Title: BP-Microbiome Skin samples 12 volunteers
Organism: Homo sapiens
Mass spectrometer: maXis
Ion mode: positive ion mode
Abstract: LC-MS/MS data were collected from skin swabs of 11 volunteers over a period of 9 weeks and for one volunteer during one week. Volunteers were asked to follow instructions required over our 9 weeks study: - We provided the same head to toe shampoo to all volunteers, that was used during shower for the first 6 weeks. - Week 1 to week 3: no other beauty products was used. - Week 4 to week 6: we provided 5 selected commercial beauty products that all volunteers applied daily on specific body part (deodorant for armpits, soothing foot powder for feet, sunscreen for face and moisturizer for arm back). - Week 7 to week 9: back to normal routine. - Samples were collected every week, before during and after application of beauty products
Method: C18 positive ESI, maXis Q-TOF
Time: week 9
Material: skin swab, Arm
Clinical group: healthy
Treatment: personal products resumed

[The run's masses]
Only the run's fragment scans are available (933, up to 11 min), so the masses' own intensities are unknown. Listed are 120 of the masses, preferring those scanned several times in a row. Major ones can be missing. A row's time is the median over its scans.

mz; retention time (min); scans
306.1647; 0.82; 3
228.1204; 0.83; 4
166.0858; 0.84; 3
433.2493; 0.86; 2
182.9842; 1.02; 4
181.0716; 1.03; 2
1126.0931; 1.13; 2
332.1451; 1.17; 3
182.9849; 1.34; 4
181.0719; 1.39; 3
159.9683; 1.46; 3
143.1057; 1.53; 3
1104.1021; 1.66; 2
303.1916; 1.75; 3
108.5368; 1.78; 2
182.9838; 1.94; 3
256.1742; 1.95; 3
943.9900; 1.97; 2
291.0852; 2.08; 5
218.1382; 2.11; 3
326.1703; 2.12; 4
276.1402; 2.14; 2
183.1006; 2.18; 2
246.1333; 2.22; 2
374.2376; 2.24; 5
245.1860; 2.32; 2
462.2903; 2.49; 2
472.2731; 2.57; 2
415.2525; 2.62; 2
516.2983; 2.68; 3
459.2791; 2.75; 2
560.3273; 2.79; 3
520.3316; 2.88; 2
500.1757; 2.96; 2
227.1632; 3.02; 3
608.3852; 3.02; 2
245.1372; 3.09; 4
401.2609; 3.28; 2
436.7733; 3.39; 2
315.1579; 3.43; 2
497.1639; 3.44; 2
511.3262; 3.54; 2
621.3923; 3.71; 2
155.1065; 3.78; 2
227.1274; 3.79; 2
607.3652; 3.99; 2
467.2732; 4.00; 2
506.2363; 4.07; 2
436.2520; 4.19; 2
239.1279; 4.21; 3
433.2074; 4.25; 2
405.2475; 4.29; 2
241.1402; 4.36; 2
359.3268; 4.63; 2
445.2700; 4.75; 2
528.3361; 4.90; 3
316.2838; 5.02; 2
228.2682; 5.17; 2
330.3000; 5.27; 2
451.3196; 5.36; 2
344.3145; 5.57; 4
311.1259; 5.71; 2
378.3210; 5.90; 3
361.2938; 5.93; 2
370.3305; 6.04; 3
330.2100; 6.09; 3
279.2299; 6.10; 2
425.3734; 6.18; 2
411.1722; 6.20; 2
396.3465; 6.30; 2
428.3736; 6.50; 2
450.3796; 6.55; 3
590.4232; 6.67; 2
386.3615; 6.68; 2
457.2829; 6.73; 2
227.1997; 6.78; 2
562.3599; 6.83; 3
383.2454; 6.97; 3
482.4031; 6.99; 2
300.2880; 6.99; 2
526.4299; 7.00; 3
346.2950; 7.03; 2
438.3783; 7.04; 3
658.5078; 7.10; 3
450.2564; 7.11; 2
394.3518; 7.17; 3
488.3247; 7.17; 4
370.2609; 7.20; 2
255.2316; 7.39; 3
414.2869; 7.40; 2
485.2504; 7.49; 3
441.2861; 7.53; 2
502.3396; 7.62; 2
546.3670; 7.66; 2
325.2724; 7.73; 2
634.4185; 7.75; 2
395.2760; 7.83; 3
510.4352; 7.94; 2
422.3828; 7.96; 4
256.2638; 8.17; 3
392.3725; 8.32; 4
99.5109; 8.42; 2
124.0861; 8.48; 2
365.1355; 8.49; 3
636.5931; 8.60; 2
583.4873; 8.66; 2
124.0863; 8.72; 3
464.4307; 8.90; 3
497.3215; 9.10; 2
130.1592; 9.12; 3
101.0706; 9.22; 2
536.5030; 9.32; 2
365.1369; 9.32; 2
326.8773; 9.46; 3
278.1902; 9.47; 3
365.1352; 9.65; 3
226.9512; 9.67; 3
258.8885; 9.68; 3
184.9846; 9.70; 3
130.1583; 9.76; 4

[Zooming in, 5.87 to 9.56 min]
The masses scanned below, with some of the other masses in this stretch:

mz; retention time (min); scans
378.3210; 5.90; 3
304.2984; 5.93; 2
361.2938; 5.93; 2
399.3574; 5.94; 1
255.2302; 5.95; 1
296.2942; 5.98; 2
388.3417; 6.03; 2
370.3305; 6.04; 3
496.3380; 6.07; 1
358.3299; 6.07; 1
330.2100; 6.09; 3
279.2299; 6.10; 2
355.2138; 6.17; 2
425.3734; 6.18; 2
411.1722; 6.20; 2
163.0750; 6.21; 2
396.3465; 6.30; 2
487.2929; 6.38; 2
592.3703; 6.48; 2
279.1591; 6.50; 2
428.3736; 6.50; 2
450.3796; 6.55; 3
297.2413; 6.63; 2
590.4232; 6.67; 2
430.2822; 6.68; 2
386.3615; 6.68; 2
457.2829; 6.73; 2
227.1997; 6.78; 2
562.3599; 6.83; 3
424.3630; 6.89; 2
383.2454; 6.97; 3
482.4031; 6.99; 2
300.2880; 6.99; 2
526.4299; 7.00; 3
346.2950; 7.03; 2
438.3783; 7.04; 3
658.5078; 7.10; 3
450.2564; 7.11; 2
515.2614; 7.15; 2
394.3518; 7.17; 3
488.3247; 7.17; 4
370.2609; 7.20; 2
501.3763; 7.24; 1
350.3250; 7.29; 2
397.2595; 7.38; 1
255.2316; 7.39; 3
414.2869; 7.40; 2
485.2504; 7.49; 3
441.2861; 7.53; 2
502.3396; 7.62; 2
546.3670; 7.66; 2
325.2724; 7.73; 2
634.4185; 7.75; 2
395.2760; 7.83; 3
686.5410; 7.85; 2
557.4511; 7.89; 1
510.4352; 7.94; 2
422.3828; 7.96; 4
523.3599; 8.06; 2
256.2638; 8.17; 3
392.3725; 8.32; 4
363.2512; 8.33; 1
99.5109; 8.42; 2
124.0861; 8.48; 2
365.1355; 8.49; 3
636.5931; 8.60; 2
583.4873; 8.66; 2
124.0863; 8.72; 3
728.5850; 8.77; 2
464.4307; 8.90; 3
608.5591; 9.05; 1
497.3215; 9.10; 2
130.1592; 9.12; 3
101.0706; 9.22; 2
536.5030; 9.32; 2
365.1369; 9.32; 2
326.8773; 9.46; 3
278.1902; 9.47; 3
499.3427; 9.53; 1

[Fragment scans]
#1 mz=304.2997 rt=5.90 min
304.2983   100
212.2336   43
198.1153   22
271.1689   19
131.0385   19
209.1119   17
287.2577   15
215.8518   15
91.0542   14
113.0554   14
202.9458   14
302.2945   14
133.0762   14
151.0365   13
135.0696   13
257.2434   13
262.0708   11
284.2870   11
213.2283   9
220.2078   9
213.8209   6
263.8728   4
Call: Best ion formula, uncertain: C21H38N+. Much of the strong signal is not assigned to this ion.

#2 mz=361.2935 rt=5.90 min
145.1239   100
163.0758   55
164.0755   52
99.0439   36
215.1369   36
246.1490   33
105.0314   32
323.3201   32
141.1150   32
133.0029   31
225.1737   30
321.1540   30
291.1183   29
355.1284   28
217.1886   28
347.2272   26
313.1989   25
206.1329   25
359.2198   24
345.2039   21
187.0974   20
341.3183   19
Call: Best ion formula, uncertain: C20H41O5+. This ion alone may not settle the call. Much of the strong signal is not assigned to this ion.

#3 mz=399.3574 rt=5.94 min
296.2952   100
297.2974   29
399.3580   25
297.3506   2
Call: [M+H]+ of C23H46N2O3; probably pendecamaine, CCCCCCCCCCCCCCCC(=O)NCCC[N+](C)(C)CC(=O)[O-] or a near isomer. Confidence 0.80. Class: Carboxylic acids and derivatives.
Peak formulas, by exact mass: 296.2952: C19H38NO+; 399.3580: C23H47N2O3+ precursor

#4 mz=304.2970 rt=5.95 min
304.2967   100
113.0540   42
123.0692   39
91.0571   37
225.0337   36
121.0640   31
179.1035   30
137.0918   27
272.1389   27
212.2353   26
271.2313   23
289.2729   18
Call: Ion formula C21H38N+; adduct and structure open. This scan alone may not settle the call. Much of the strong signal is not assigned to this ion.

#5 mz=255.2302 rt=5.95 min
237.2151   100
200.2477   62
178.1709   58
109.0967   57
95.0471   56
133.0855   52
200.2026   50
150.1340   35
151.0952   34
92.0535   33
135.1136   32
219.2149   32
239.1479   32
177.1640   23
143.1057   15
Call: Best ion formula, uncertain: C16H31O2+. This scan alone may not settle the call. Much of the strong signal is not assigned to this ion.

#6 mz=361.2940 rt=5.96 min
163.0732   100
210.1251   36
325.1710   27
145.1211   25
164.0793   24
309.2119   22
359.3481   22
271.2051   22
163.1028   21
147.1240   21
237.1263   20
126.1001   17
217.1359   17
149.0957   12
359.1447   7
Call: Best ion formula, uncertain: C20H41O5+. This ion alone may not settle the call. Much of the strong signal is not assigned to this ion.

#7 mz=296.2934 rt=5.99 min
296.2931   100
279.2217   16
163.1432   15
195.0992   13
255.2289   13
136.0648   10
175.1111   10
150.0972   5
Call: Best ion formula, uncertain: C19H38NO+. This scan alone may not settle the call.

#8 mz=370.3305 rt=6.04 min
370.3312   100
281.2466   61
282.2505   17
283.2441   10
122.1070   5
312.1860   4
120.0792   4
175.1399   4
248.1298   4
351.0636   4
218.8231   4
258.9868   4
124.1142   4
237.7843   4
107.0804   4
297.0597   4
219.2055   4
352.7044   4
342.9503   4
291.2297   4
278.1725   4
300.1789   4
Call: Best ion formula, uncertain: C22H44NO3+. This scan alone may not settle the call. Confidence 0.82.
Peak formulas, by exact mass: 120.0792: C8H10N+; 281.2466: C18H33O2+ (loss of C4H11NO); 370.3312: C22H44NO3+ precursor

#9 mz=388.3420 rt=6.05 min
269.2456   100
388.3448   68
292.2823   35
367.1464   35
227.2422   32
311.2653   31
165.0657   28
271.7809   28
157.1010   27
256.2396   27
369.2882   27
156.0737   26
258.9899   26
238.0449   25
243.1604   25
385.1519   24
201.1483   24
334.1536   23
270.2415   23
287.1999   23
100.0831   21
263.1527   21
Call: Best ion formula, uncertain: C22H46NO4+. This scan alone may not settle the call. Much of the strong signal is not assigned to this ion.

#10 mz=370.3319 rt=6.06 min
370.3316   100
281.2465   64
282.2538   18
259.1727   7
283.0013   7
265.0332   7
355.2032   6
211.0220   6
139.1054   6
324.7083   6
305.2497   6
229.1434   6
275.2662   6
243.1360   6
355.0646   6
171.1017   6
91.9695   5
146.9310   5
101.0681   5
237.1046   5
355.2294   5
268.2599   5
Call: Best ion formula, uncertain: C22H44NO3+. Confidence 0.84.
Peak formulas, by exact mass: 171.1017: C9H15O3+; 281.2465: C18H33O2+ (loss of C4H11NO); 370.3316: C22H44NO3+ precursor

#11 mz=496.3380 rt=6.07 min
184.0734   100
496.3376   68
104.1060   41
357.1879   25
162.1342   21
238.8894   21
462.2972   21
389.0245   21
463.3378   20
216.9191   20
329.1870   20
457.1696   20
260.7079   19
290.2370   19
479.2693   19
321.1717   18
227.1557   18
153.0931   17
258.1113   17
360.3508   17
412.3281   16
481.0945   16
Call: Level 3: LPC 16:0 | C24H50NO7P | [M+H]+.
Peak formulas, by exact mass: 104.1060: C5H14NO+; 184.0734: C5H15NO4P+; 462.2972: C23H45NO6P+; 496.3376: C24H51NO7P+ precursor

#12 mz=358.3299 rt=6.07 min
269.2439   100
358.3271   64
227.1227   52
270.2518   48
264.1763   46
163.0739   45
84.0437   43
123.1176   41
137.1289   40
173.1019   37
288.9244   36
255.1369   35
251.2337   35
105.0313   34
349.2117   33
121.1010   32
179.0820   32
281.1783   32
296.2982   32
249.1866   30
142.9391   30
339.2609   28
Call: Low-mass fragments fit 123.1176 C9H15+, 121.1010 C9H13+.

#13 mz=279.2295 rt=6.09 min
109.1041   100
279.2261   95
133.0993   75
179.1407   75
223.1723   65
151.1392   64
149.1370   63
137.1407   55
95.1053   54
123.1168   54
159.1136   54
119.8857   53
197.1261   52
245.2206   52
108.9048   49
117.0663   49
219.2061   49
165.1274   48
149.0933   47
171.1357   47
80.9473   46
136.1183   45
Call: Low-mass fragments fit 123.1168 C9H15+.

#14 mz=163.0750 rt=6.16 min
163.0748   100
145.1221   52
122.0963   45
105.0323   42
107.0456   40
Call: Best ion formula, uncertain: C10H11O2+.

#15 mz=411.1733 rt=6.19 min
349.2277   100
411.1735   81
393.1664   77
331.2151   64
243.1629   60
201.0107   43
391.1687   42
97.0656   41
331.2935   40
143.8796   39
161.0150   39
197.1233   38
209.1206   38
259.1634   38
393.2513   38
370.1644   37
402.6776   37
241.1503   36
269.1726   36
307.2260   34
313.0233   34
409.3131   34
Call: Precursor loses HF to 391.1687, SO3 to 331.2151. Low-mass fragments fit 97.0656 C6H9O+.

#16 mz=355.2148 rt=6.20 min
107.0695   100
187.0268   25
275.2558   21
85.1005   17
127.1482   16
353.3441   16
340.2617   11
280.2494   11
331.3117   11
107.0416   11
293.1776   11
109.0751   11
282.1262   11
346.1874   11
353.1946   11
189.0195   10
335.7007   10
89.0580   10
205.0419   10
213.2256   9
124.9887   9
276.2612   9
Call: [M+H]+ of C16H34O6S; probably 2-(2-dodecoxyethoxy)ethyl hydrogen sulfate, CCCCCCCCCCCCOCCOCCOS(=O)(=O)O or a near isomer. Confidence 0.71. Class: Organic sulfuric acids and derivatives. This scan alone may not settle the call.
Peak formulas, by exact mass: 85.1005: C6H13+; 107.0695: C4H11O3+; 124.9887: C2H5O4S+; 127.1482: C9H19+; 187.0268: C4H11O6S+; 275.2558: C16H35O3+ (loss of SO3); 293.1776: C14H29O4S+ (loss of C2H6O2)

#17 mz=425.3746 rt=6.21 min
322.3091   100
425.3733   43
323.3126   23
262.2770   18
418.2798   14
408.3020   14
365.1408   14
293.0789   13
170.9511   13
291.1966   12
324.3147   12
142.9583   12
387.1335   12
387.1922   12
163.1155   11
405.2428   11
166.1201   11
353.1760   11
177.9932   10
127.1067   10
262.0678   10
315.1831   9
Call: Best ion formula, uncertain: C25H49N2O3+. Much of the strong signal is not assigned to this ion.

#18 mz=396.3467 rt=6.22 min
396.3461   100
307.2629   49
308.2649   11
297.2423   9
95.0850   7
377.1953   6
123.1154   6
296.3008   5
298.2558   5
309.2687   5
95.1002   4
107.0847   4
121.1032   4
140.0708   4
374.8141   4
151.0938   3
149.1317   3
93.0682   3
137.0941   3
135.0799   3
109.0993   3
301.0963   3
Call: Best ion formula, uncertain: C24H46NO3+. Confidence 0.60.
Peak formulas, by exact mass: 95.0850: C7H11+; 107.0847: C8H11+; 123.1154: C9H15+; 135.0799: C9H11O+; 140.0708: C7H10NO2+; 149.1317: C11H17+; 297.2423: C18H33O3+ (loss of C6H13N); 307.2629: C20H35O2+ (loss of C4H11NO); 396.3461: C24H46NO3+ precursor

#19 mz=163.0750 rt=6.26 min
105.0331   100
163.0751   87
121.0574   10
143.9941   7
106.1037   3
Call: Ion formula C10H11O2+; adduct and structure open. May be an in-source fragment. Confidence 1.00.
Peak formulas, by exact mass: 105.0331: C7H5O+ (loss of C3H6O); 163.0751: C10H11O2+ precursor

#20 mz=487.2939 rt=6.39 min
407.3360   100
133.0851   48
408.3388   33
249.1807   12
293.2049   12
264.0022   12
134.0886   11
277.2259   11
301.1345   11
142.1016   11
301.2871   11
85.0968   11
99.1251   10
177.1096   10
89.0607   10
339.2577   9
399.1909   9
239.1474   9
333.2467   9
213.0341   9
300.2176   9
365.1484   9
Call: Best ion formula, uncertain: C22H47O9S+. This ion alone may not settle the call. Confidence 0.66.
Peak formulas, by exact mass: 89.0607: C4H9O2+; 133.0851: C6H13O3+; 333.2467: C18H37O3S+; 407.3360: C22H47O6+ (loss of SO3)

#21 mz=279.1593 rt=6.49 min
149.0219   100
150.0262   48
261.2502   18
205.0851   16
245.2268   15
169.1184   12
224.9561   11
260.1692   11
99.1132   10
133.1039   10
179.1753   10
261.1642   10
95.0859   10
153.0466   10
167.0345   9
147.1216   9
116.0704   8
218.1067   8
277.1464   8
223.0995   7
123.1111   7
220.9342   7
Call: C16H23O4+; most likely C16H22O4 as [M+H]+. No structure assigned.

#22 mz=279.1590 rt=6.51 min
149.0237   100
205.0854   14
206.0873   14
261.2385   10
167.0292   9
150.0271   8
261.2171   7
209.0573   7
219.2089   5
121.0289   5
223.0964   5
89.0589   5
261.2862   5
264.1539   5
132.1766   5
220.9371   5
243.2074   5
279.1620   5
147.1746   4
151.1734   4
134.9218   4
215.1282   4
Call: C16H23O4+; most likely C16H22O4 as [M+H]+. No structure assigned. Confidence 0.98. Class: Benzene and substituted derivatives.
Peak formulas, by exact mass: 121.0289: C7H5O2+; 149.0237: C8H5O3+; 205.0854: C12H13O3+ (loss of C4H10O); 215.1282: C11H19O4+ (loss of C5H4); 223.0964: C12H15O4+ (loss of C4H8); 279.1620: C16H23O4+ precursor
Candidates for C16H22O4 [M+H]+, with the chance of each: Dibutyl phthalate, CCCCOC(=O)c1ccccc1C(=O)OCCCC: 0.10; Diisobutyl phthalate, CC(C)COC(=O)c1ccccc1C(=O)OCC(C)C: 0.05; Dibutyl terephthalate, CCCCOC(=O)c1ccc(C(=O)OCCCC)cc1: 0.03; not listed: 0.82

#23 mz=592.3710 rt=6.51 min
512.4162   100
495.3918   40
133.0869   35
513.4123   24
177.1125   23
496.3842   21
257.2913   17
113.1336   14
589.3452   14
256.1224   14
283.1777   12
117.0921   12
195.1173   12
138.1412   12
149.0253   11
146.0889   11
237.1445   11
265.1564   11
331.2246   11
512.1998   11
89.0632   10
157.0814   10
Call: Best ion formula, uncertain: C26H58NO11S+. This scan alone may not settle the call.

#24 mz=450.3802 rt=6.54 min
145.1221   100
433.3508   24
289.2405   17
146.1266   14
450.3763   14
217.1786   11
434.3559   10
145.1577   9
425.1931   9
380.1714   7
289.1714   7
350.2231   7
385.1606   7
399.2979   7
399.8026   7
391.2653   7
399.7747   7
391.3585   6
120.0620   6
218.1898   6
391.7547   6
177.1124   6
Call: Best ion formula, uncertain: C24H52NO6+. Confidence 0.51.
Peak formulas, by exact mass: 145.1221: C8H17O2+; 145.1577: C9H21O+; 217.1786: C12H25O3+; 218.1898: C15H24N+; 433.3508: C24H49O6+ (loss of NH3); 450.3763: C24H52NO6+ precursor

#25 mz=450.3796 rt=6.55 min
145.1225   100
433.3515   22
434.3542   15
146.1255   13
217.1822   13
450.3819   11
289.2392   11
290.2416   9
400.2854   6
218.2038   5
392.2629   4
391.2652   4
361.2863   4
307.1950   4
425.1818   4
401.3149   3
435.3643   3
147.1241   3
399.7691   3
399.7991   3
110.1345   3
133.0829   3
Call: Best ion formula, uncertain: C24H52NO6+. This ion alone may not settle the call. Confidence 0.54.
Peak formulas, by exact mass: 145.1225: C8H17O2+; 289.2392: C16H33O4+; 433.3515: C24H49O6+ (loss of NH3); 450.3819: C24H52NO6+ precursor

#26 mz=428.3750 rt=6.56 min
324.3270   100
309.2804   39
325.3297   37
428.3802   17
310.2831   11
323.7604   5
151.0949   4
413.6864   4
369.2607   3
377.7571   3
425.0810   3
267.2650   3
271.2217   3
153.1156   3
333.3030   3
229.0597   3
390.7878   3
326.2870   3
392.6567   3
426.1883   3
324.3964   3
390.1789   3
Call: Best ion formula, uncertain: C25H50NO4+. This scan alone may not settle the call. Confidence 0.80.
Peak formulas, by exact mass: 151.0949: C6H15O4+; 309.2804: C20H37O2+; 324.3270: C21H42NO+

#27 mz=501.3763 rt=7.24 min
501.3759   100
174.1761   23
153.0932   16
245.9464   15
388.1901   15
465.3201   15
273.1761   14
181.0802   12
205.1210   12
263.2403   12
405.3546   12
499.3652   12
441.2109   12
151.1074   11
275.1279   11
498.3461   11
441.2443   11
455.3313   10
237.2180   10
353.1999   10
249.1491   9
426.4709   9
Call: Precursor loses C2H6O to 455.3313.

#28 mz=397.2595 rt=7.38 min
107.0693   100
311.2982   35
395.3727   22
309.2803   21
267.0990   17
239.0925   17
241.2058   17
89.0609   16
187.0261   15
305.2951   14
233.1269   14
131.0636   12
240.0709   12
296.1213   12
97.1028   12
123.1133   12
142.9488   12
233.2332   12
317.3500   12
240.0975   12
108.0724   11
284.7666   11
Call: Low-mass fragments fit 107.0693 C4H11O3+, 89.0609 C4H9O2+. Commonly read as 89.0609 (polyethylene glycol unit), though other structures fit.

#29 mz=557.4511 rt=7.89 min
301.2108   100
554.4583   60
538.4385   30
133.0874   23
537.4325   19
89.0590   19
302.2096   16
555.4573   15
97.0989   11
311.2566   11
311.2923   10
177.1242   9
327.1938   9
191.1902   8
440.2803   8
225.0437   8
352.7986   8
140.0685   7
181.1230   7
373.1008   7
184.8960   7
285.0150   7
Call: Low-mass fragments fit 89.0590 C4H9O2+. Commonly read as 89.0590 (polyethylene glycol unit), though other structures fit.

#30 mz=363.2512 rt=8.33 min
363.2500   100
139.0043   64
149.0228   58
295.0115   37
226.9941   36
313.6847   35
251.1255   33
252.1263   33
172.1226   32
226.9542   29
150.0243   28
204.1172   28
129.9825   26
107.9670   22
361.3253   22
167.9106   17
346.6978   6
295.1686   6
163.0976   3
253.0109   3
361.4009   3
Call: Best ion formula, uncertain: C22H35O4+. This scan alone may not settle the call. Much of the strong signal is not assigned to this ion.

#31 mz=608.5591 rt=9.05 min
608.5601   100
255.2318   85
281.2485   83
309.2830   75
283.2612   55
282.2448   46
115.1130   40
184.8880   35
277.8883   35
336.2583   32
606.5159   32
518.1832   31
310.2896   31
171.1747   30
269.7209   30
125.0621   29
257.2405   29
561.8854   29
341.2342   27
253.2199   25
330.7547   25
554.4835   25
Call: Low-mass fragments fit 115.1130 C7H15O+.

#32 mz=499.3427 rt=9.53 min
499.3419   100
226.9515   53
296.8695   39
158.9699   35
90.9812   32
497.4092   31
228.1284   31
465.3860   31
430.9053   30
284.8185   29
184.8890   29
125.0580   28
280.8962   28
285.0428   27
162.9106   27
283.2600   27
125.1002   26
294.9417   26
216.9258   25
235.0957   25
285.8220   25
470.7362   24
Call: Best ion formula, uncertain: C29H48NaO5+. This ion alone may not settle the call. Much of the strong signal is not assigned to this ion.

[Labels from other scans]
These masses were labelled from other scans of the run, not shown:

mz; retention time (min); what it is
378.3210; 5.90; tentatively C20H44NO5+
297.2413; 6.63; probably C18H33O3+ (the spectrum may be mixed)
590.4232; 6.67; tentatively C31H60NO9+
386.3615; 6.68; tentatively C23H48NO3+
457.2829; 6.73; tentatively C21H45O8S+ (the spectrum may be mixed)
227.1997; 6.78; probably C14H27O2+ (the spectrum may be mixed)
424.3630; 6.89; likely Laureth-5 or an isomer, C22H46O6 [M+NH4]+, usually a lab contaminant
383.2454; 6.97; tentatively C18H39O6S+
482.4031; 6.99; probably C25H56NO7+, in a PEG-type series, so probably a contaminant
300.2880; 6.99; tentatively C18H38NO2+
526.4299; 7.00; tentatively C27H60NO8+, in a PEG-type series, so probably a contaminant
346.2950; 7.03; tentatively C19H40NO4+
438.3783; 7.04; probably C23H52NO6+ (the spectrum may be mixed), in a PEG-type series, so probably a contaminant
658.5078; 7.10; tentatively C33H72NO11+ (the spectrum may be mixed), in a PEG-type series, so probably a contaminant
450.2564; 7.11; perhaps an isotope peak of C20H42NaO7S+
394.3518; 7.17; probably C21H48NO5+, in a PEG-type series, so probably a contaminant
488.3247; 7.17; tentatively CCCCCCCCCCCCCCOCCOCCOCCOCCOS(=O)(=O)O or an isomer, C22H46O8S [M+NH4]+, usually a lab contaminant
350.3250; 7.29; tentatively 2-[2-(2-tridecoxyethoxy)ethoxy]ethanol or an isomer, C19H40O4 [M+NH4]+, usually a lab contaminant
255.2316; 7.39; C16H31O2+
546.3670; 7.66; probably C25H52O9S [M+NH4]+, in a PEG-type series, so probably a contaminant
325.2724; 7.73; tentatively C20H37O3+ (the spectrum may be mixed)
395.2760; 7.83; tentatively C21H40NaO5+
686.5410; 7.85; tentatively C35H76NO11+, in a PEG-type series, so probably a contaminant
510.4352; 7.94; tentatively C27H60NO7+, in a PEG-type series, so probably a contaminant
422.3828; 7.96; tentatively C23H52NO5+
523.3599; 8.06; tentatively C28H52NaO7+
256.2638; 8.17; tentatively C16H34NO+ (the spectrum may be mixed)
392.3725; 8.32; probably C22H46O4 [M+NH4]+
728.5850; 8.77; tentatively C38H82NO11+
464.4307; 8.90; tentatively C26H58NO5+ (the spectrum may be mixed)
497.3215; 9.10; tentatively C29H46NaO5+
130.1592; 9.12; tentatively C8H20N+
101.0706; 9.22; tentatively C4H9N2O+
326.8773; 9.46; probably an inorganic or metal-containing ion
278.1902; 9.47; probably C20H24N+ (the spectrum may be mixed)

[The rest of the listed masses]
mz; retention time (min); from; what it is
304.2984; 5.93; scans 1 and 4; tentatively C21H38N+ (the spectrum may be mixed)
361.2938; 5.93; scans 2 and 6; tentatively C20H41O5+ (the spectrum may be mixed)
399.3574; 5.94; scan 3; likely pendecamaine or an isomer, C23H46N2O3 [M+H]+, usually a lab contaminant
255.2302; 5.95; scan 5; tentatively C16H31O2+ (the spectrum may be mixed)
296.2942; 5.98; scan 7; tentatively C19H38NO+
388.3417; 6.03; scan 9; tentatively C22H46NO4+ (the spectrum may be mixed)
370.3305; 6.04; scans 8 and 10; tentatively C22H44NO3+
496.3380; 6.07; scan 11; LPC 16:0, C24H50NO7P [M+H]+
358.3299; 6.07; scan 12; unlabelled
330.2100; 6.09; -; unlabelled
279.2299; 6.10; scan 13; unlabelled
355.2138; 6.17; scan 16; likely 2-(2-dodecoxyethoxy)ethyl hydrogen sulfate or an isomer, C16H34O6S [M+H]+, usually a lab contaminant
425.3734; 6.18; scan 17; tentatively C25H49N2O3+ (the spectrum may be mixed)
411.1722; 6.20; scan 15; unlabelled
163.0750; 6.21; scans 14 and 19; tentatively C10H11O2+
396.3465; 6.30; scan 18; tentatively C24H46NO3+
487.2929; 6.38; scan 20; tentatively C22H47O9S+
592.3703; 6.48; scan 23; tentatively C26H58NO11S+, in a PEG-type series, so probably a contaminant
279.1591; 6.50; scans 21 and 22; probably C16H22O4 [M+H]+
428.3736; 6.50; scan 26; tentatively C25H50NO4+
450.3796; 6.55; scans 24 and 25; tentatively C24H52NO6+
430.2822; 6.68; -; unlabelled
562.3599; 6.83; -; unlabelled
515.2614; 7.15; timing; probably [M+2Na-H]+ of the molecule that gives 488.3247 (tentatively CCCCCCCCCCCCCCOCCOCCOCCOCCOS(=O)(=O)O or an isomer), usually a lab contaminant
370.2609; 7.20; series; likely an ethoxylated polymer, in a series 44.026 Da apart in neutral mass
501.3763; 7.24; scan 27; unlabelled
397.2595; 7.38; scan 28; unlabelled
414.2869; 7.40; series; likely an ethoxylated polymer, in a series 44.026 Da apart in neutral mass
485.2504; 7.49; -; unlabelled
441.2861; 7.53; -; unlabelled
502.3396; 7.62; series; likely an ethoxylated polymer, in a series 44.026 Da apart in neutral mass
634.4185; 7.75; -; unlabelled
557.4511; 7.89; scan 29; unlabelled
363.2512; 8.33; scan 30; tentatively C22H35O4+ (the spectrum may be mixed)
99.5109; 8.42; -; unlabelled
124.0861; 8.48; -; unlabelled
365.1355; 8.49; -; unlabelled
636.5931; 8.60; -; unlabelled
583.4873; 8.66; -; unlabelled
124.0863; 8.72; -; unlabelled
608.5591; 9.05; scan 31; unlabelled
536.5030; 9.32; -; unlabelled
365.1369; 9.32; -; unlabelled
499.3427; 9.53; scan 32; tentatively C29H48NaO5+ (the spectrum may be mixed)

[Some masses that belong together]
- At 7.17 min, 2 masses probably come from one molecule, tentatively CCCCCCCCCCCCCCOCCOCCOCCOCCOS(=O)(=O)O or an isomer (C22H46O8S), usually a lab contaminant: 488.3247 [M+NH4]+ and 515.2614 [M+2Na-H]+.